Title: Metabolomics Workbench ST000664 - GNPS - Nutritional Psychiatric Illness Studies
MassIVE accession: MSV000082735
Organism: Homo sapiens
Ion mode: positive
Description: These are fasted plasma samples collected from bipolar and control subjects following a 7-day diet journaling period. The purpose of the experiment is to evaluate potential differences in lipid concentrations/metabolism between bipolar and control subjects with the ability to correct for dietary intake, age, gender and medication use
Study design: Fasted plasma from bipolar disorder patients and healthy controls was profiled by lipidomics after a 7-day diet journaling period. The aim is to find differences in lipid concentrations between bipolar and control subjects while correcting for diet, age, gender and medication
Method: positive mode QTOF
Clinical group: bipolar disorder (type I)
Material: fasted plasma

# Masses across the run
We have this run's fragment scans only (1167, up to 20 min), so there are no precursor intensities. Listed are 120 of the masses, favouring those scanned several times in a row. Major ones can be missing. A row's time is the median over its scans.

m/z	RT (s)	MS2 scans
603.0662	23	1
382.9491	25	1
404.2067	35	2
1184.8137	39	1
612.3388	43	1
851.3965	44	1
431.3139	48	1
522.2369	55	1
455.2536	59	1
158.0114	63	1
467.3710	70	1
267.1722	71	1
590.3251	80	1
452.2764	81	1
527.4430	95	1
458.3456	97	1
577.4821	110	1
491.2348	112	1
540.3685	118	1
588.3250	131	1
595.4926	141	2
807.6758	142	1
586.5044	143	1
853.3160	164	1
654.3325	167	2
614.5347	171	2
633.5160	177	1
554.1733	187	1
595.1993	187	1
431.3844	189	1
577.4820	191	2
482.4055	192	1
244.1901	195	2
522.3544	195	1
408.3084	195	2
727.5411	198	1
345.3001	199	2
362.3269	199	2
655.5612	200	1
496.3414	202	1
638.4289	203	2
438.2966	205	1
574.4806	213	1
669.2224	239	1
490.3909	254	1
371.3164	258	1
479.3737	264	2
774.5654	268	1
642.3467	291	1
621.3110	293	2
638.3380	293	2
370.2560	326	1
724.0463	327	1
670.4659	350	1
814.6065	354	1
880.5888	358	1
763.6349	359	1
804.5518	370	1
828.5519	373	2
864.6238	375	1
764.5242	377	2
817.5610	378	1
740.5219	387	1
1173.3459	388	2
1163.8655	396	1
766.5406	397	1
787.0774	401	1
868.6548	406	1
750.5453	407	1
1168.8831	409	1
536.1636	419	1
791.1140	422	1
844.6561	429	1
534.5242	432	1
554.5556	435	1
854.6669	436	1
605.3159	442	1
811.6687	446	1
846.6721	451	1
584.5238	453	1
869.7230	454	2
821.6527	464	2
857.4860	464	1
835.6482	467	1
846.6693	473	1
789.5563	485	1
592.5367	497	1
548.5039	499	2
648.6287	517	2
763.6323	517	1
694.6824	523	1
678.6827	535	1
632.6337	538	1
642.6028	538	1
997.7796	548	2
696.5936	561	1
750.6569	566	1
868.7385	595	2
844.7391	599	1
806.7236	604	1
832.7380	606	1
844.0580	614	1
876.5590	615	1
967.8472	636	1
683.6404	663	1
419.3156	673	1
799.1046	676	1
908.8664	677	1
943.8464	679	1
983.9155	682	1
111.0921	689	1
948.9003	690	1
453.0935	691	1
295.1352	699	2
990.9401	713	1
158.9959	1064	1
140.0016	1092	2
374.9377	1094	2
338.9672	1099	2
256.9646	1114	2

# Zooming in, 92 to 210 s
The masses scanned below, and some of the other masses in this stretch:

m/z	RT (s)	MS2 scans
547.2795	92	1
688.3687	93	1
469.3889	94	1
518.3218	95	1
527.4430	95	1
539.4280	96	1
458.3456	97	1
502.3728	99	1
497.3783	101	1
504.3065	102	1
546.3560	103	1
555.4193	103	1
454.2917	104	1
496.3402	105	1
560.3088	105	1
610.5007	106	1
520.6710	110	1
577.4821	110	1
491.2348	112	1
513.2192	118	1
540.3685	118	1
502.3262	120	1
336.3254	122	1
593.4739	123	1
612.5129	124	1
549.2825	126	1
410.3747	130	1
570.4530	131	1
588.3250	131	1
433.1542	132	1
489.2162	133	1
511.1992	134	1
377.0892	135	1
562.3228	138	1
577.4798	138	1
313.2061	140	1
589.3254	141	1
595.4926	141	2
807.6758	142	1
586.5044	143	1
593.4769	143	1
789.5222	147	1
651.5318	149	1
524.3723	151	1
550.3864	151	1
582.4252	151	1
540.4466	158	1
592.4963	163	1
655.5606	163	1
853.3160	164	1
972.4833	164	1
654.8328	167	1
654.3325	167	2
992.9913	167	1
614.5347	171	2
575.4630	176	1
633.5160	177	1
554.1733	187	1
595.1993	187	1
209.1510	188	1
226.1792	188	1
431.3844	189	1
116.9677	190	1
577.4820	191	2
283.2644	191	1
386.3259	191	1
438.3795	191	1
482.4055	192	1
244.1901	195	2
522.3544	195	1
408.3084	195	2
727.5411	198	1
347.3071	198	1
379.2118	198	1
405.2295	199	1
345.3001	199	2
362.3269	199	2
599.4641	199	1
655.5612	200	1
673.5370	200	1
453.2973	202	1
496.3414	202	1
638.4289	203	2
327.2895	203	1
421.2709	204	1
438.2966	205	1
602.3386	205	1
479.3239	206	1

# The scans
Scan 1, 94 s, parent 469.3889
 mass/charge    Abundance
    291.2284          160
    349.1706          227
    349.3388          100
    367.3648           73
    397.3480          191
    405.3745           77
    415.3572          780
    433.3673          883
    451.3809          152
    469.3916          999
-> Likely formula C28H52O5 ([M+H]+, ion C28H53O5+).
Peak formulas, by exact mass: m/z 397.3480 C28H45O+; m/z 405.3745 C27H49O2+ (loss of CH2O2 + H2O); m/z 415.3572 C28H47O2+ (loss of 3 H2O); m/z 433.3673 C28H49O3+ (loss of 2 H2O); m/z 451.3809 C28H51O4+ (loss of H2O); m/z 469.3916 precursor

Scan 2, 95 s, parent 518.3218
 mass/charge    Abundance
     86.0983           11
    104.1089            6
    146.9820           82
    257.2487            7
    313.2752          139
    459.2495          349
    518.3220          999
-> Tentatively the lipid LPC 16:0 (C24H50NO7P, [M+Na]+).
Peak formulas, by exact mass: m/z 146.9820 C2H5NaO4P+; m/z 313.2752 C19H37O3+; m/z 459.2495 C21H41NaO7P+ (loss of C3H9N); m/z 518.3220 precursor

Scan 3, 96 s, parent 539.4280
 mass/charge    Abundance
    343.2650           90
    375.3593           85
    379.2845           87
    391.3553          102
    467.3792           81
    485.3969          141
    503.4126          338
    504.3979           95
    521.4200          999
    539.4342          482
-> Neutral losses: H2O to 521.4200, 3 H2O to 485.3969.

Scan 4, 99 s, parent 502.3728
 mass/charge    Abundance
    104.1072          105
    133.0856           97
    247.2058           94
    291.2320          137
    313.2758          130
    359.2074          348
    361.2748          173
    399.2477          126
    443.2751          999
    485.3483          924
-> Best ion formula, uncertain: C27H52NO7+.
Possible structures for C27H48O7 [M+NH4]+ (probability): 0.38 CCCCCCCCCc1ccc(OCCOCCOCCOCCOCCOCCO)cc1; 0.62 not listed
Peak formulas, by exact mass: m/z 247.2058 C17H27O+; m/z 313.2758 C19H37O3+; m/z 359.2074 C18H31O7+; m/z 485.3483 C27H49O7+ (loss of NH3)

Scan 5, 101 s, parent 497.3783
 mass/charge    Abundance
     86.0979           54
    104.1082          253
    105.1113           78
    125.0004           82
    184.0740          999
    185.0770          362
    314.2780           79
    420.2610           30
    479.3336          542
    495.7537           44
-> Tentatively the lipid LPC O-17:0 (C25H54NO6P, [M+H]+). What was isolated is the M+1 isotope of that ion.

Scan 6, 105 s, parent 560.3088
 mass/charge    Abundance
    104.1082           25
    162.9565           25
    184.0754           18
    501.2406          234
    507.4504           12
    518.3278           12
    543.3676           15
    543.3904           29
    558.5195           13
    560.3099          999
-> Tentatively the lipid LPC 18:1 (C26H52NO7P, [M+K]+). A better scan would help confirm this.
Peak formulas, by exact mass: m/z 104.1082 C5H14NO+; m/z 162.9565 C2H5KO4P+; m/z 184.0754 C12H10NO+; m/z 501.2406 C23H43KO7P+ (loss of C3H9N); m/z 560.3099 precursor

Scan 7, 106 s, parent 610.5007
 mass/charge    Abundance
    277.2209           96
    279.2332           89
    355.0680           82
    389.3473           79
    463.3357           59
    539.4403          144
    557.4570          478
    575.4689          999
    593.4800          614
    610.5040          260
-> Likely formula C36H64O6 ([M+NH4]+, ion C36H68NO6+). A better scan would help confirm this.
Peak formulas, by exact mass: m/z 279.2332 C18H31O2+; m/z 557.4570 C36H61O4+ (loss of 2 H2O + NH3); m/z 575.4689 C36H63O5+ (loss of H2O + NH3); m/z 593.4800 C36H65O6+ (loss of NH3); m/z 610.5040 precursor

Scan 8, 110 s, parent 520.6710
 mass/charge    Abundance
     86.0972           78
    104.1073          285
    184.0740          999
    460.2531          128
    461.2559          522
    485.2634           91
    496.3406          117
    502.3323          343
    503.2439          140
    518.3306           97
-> Fragments with one fitting formula: 104.1073 C5H14NO+, 86.0972 C5H12N+.

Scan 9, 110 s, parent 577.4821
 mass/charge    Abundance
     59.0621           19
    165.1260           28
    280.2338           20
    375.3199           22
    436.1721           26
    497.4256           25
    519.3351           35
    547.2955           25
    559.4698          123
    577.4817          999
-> Best ion formula, uncertain: C36H65O5+. A better scan would help confirm this.

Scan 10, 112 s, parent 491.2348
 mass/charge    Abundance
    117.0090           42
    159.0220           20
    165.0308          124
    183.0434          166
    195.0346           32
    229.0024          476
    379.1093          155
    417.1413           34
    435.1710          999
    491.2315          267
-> Best ion formula, uncertain: C23H41O7P2+. Class: Benzene and substituted derivatives.
Peak formulas, by exact mass: m/z 165.0308 C5H10O4P+; m/z 229.0024 C5H11O6P2+; m/z 379.1093 C15H25O7P2+; m/z 435.1710 C19H33O7P2+ (loss of C4H8); m/z 491.2315 precursor

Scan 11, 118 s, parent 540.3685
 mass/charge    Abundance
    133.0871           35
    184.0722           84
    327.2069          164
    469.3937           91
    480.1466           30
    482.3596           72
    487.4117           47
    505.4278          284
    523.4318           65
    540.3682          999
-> Best ion formula, uncertain: C33H50NO5+. This spectrum alone may not be enough to confirm it.

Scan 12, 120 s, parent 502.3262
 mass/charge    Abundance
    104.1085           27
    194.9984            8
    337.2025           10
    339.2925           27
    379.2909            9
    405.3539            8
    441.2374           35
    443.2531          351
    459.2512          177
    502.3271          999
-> Probably LPC O-16:1, C24H50NO6P, as [M+Na]+.
Peak formulas, by exact mass: m/z 339.2925 C21H39O3+; m/z 443.2531 C21H41NaO6P+ (loss of C3H9N); m/z 502.3271 precursor

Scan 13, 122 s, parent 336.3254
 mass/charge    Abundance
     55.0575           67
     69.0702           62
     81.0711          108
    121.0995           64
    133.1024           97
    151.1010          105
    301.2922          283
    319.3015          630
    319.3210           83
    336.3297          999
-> Fragments with one fitting formula: 133.1024 C10H13+, 81.0711 C6H9+, 69.0702 C5H9+.

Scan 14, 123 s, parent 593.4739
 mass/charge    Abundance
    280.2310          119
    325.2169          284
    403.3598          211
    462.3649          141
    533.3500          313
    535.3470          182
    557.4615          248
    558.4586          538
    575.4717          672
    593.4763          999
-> Ion formula C36H65O6+; adduct and structure open. A better scan would help confirm this.

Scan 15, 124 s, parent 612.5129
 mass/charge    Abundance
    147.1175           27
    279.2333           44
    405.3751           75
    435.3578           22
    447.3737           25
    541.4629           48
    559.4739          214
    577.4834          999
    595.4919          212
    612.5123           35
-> Best ion formula, uncertain: C36H68NO6+. What was isolated is the M+2 isotope of that ion.

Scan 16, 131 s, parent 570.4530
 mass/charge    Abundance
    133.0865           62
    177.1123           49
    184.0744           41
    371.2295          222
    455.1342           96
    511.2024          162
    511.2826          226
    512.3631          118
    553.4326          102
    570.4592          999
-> Likely formula C29H60O9 ([M+NH4]+, ion C29H64NO9+).

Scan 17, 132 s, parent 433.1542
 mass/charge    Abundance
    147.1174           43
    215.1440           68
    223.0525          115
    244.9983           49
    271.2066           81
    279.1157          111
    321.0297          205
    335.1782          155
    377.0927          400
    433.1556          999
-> Formula candidates: C24H27NaO4P+, score 0.09. Neutral losses: C4H8 to 377.0927, H3PO4 to 335.1782. Fragments with one fitting formula: 147.1174 C11H15+.

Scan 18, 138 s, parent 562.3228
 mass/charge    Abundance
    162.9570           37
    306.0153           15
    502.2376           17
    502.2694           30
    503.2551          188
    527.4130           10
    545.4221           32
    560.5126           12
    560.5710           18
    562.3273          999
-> Tentatively the lipid LPC 18:0 (C26H54NO7P, [M+K]+).
Peak formulas, by exact mass: m/z 162.9570 C2H5KO4P+; m/z 502.2694 C23H46KNO6P+ (loss of C3H8O); m/z 503.2551 C23H45KO7P+ (loss of C3H9N); m/z 562.3273 precursor

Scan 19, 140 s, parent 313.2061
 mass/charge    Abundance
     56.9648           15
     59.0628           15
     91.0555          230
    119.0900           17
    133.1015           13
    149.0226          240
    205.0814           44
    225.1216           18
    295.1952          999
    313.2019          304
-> Formula candidates: C15H29N4OS+, score 0.12. Neutral losses: H2O to 295.1952. Fragments with one fitting formula: 91.0555 C7H7+.

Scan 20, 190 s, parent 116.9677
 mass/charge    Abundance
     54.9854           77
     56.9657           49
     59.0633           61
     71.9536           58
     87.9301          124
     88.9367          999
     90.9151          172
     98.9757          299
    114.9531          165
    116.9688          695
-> Likely inorganic or metal-containing ion.

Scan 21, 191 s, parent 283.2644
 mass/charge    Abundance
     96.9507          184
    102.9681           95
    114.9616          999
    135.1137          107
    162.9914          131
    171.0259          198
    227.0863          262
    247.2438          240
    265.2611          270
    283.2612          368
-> Ion formula C18H35O2+; adduct and structure open. Much of the strong signal is not assigned to this ion.

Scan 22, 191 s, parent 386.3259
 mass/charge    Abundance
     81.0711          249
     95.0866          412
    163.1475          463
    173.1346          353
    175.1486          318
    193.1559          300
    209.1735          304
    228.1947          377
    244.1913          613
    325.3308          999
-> Best ion formula, uncertain: C22H44NO4+. This ion alone may not settle the call.

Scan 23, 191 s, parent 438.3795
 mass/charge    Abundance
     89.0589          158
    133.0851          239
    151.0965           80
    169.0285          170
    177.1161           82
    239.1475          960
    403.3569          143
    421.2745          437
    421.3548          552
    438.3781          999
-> Likely formula C23H48O6 ([M+NH4]+, ion C23H52NO6+).

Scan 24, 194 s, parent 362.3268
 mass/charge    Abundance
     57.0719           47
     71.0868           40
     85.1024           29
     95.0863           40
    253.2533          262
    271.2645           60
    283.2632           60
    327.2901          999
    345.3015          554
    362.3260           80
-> Probably MG 17:0, C20H40O4, as [M+NH4]+.
Peak formulas, by exact mass: m/z 253.2533 C17H33O+; m/z 271.2645 C17H35O2+ (loss of C3H9NO2); m/z 283.2632 C18H35O2+; m/z 327.2901 C20H39O3+ (loss of H2O + NH3); m/z 345.3015 C20H41O4+ (loss of NH3); m/z 362.3260 precursor

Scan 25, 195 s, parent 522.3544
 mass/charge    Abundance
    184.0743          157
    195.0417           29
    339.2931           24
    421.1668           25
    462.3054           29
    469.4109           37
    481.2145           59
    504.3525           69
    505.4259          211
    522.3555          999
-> Ion formula C26H53NO7P+; adduct and structure open.

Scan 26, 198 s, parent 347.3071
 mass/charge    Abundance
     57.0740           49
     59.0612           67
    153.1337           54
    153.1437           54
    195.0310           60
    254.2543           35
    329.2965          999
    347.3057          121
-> Tentatively didecylphosphinic acid, CCCCCCCCCCP(=O)(O)CCCCCCCCCC or a related isomer (C20H43O2P, [M+H]+). A better scan would help confirm this.

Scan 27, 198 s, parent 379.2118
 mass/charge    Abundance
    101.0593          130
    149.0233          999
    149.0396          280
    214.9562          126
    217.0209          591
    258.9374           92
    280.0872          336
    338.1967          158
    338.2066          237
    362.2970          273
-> Best ion formula, uncertain: C21H31O6+. A better scan would help confirm this.

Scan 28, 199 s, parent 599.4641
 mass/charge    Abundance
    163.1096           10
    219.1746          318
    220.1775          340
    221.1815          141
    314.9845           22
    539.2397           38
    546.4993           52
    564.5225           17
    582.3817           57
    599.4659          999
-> Best ion formula, uncertain: C36H64NaO5+. This ion alone may not settle the call.

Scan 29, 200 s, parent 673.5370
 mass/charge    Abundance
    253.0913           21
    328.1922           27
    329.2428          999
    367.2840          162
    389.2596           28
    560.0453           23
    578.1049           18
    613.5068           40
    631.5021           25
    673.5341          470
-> Formula candidates: C37H73N2O8+, score 0.12.

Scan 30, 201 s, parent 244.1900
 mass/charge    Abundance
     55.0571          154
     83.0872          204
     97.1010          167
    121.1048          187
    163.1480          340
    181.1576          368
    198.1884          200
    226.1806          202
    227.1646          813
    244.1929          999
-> Ion formula C13H26NO3+; adduct and structure open. A better scan would help confirm this.

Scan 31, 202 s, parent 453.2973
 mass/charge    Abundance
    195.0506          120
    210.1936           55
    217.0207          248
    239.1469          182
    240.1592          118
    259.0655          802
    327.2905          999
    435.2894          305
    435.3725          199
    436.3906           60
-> Best ion formula, uncertain: C22H46O7P+. A better scan would help confirm this.

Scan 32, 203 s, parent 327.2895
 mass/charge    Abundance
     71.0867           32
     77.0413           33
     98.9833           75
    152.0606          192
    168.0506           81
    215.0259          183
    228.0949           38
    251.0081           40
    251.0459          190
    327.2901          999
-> Best ion formula, uncertain: C20H39O3+. This ion alone may not settle the call.

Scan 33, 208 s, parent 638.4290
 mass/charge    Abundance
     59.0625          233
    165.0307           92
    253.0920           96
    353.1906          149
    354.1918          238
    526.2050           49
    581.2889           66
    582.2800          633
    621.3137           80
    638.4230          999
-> Best ion formula, uncertain: C35H60NO9+. A better scan would help confirm this.

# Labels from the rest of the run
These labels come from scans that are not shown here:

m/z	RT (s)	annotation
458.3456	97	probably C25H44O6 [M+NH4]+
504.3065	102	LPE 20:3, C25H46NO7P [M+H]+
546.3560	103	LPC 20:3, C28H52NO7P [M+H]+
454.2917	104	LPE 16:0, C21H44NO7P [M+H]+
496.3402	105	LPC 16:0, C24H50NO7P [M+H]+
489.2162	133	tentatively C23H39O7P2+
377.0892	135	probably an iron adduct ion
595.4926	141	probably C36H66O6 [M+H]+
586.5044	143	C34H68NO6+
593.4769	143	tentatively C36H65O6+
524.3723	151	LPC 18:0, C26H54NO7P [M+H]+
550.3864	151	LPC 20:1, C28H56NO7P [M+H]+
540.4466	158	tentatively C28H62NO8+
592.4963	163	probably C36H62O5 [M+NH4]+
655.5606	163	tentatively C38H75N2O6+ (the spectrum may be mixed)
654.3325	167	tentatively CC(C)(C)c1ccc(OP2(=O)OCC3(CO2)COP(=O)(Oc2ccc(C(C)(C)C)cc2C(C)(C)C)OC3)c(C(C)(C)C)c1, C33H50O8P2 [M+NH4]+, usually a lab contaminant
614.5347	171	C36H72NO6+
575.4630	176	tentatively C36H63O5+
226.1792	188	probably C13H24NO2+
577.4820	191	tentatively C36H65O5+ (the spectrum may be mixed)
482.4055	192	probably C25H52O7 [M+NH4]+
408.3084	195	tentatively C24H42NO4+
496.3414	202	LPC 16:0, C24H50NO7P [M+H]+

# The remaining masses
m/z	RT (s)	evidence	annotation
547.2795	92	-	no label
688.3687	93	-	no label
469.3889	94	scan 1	probably C28H52O5 [M+H]+
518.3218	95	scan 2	tentatively LPC 16:0, C24H50NO7P [M+Na]+
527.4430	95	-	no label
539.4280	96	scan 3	no label
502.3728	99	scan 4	tentatively C27H52NO7+
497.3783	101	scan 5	perhaps an isotope peak of C25H55NO6P+
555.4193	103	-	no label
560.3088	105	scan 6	tentatively LPC 18:1, C26H52NO7P [M+K]+
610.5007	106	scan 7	probably C36H64O6 [M+NH4]+
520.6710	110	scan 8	no label
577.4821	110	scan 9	tentatively C36H65O5+
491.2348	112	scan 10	tentatively C23H41O7P2+
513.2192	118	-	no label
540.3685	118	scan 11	tentatively C33H50NO5+
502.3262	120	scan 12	likely LPC O-16:1, C24H50NO6P [M+Na]+
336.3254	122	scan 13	no label
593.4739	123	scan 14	probably C36H65O6+
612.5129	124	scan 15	perhaps an isotope peak of C36H68NO6+
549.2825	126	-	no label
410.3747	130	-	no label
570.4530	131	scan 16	probably C29H60O9 [M+NH4]+
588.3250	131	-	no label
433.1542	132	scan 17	no label
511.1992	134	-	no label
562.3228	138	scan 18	tentatively LPC 18:0, C26H54NO7P [M+K]+
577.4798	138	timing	probably [M+H-H2O]+ of the molecule that gives 595.4926 (C36H66O6)
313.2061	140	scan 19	no label
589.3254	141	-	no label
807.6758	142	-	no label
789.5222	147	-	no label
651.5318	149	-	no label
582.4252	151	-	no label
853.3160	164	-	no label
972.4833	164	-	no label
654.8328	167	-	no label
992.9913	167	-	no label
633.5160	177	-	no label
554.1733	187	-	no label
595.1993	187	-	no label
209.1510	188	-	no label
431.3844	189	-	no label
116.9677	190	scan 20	probably an inorganic or metal-containing ion
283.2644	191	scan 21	probably C18H35O2+ (the spectrum may be mixed)
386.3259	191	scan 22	tentatively C22H44NO4+
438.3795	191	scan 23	probably C23H48O6 [M+NH4]+
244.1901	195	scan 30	probably C13H26NO3+
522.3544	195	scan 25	probably C26H53NO7P+
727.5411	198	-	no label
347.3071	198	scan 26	tentatively didecylphosphinic acid or an isomer, C20H43O2P [M+H]+, usually a lab contaminant
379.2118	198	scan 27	tentatively C21H31O6+
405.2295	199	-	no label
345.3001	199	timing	probably [M+H]+ of the molecule that gives 362.3269 (likely MG 17:0)
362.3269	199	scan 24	likely MG 17:0, C20H40O4 [M+NH4]+
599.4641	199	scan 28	tentatively C36H64NaO5+
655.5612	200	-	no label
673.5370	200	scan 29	no label
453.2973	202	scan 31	tentatively C22H46O7P+
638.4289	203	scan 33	tentatively C35H60NO9+
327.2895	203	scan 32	tentatively C20H39O3+
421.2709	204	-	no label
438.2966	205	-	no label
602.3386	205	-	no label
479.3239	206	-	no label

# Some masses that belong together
- At 141 s, 2 masses probably come from one molecule, C36H66O6: 595.4926 [M+H]+ and 577.4798 [M+H-H2O]+.
- At 199 s, 2 masses probably come from one molecule, likely MG 17:0 (C20H40O4): 362.3269 [M+NH4]+ and 345.3001 [M+H]+.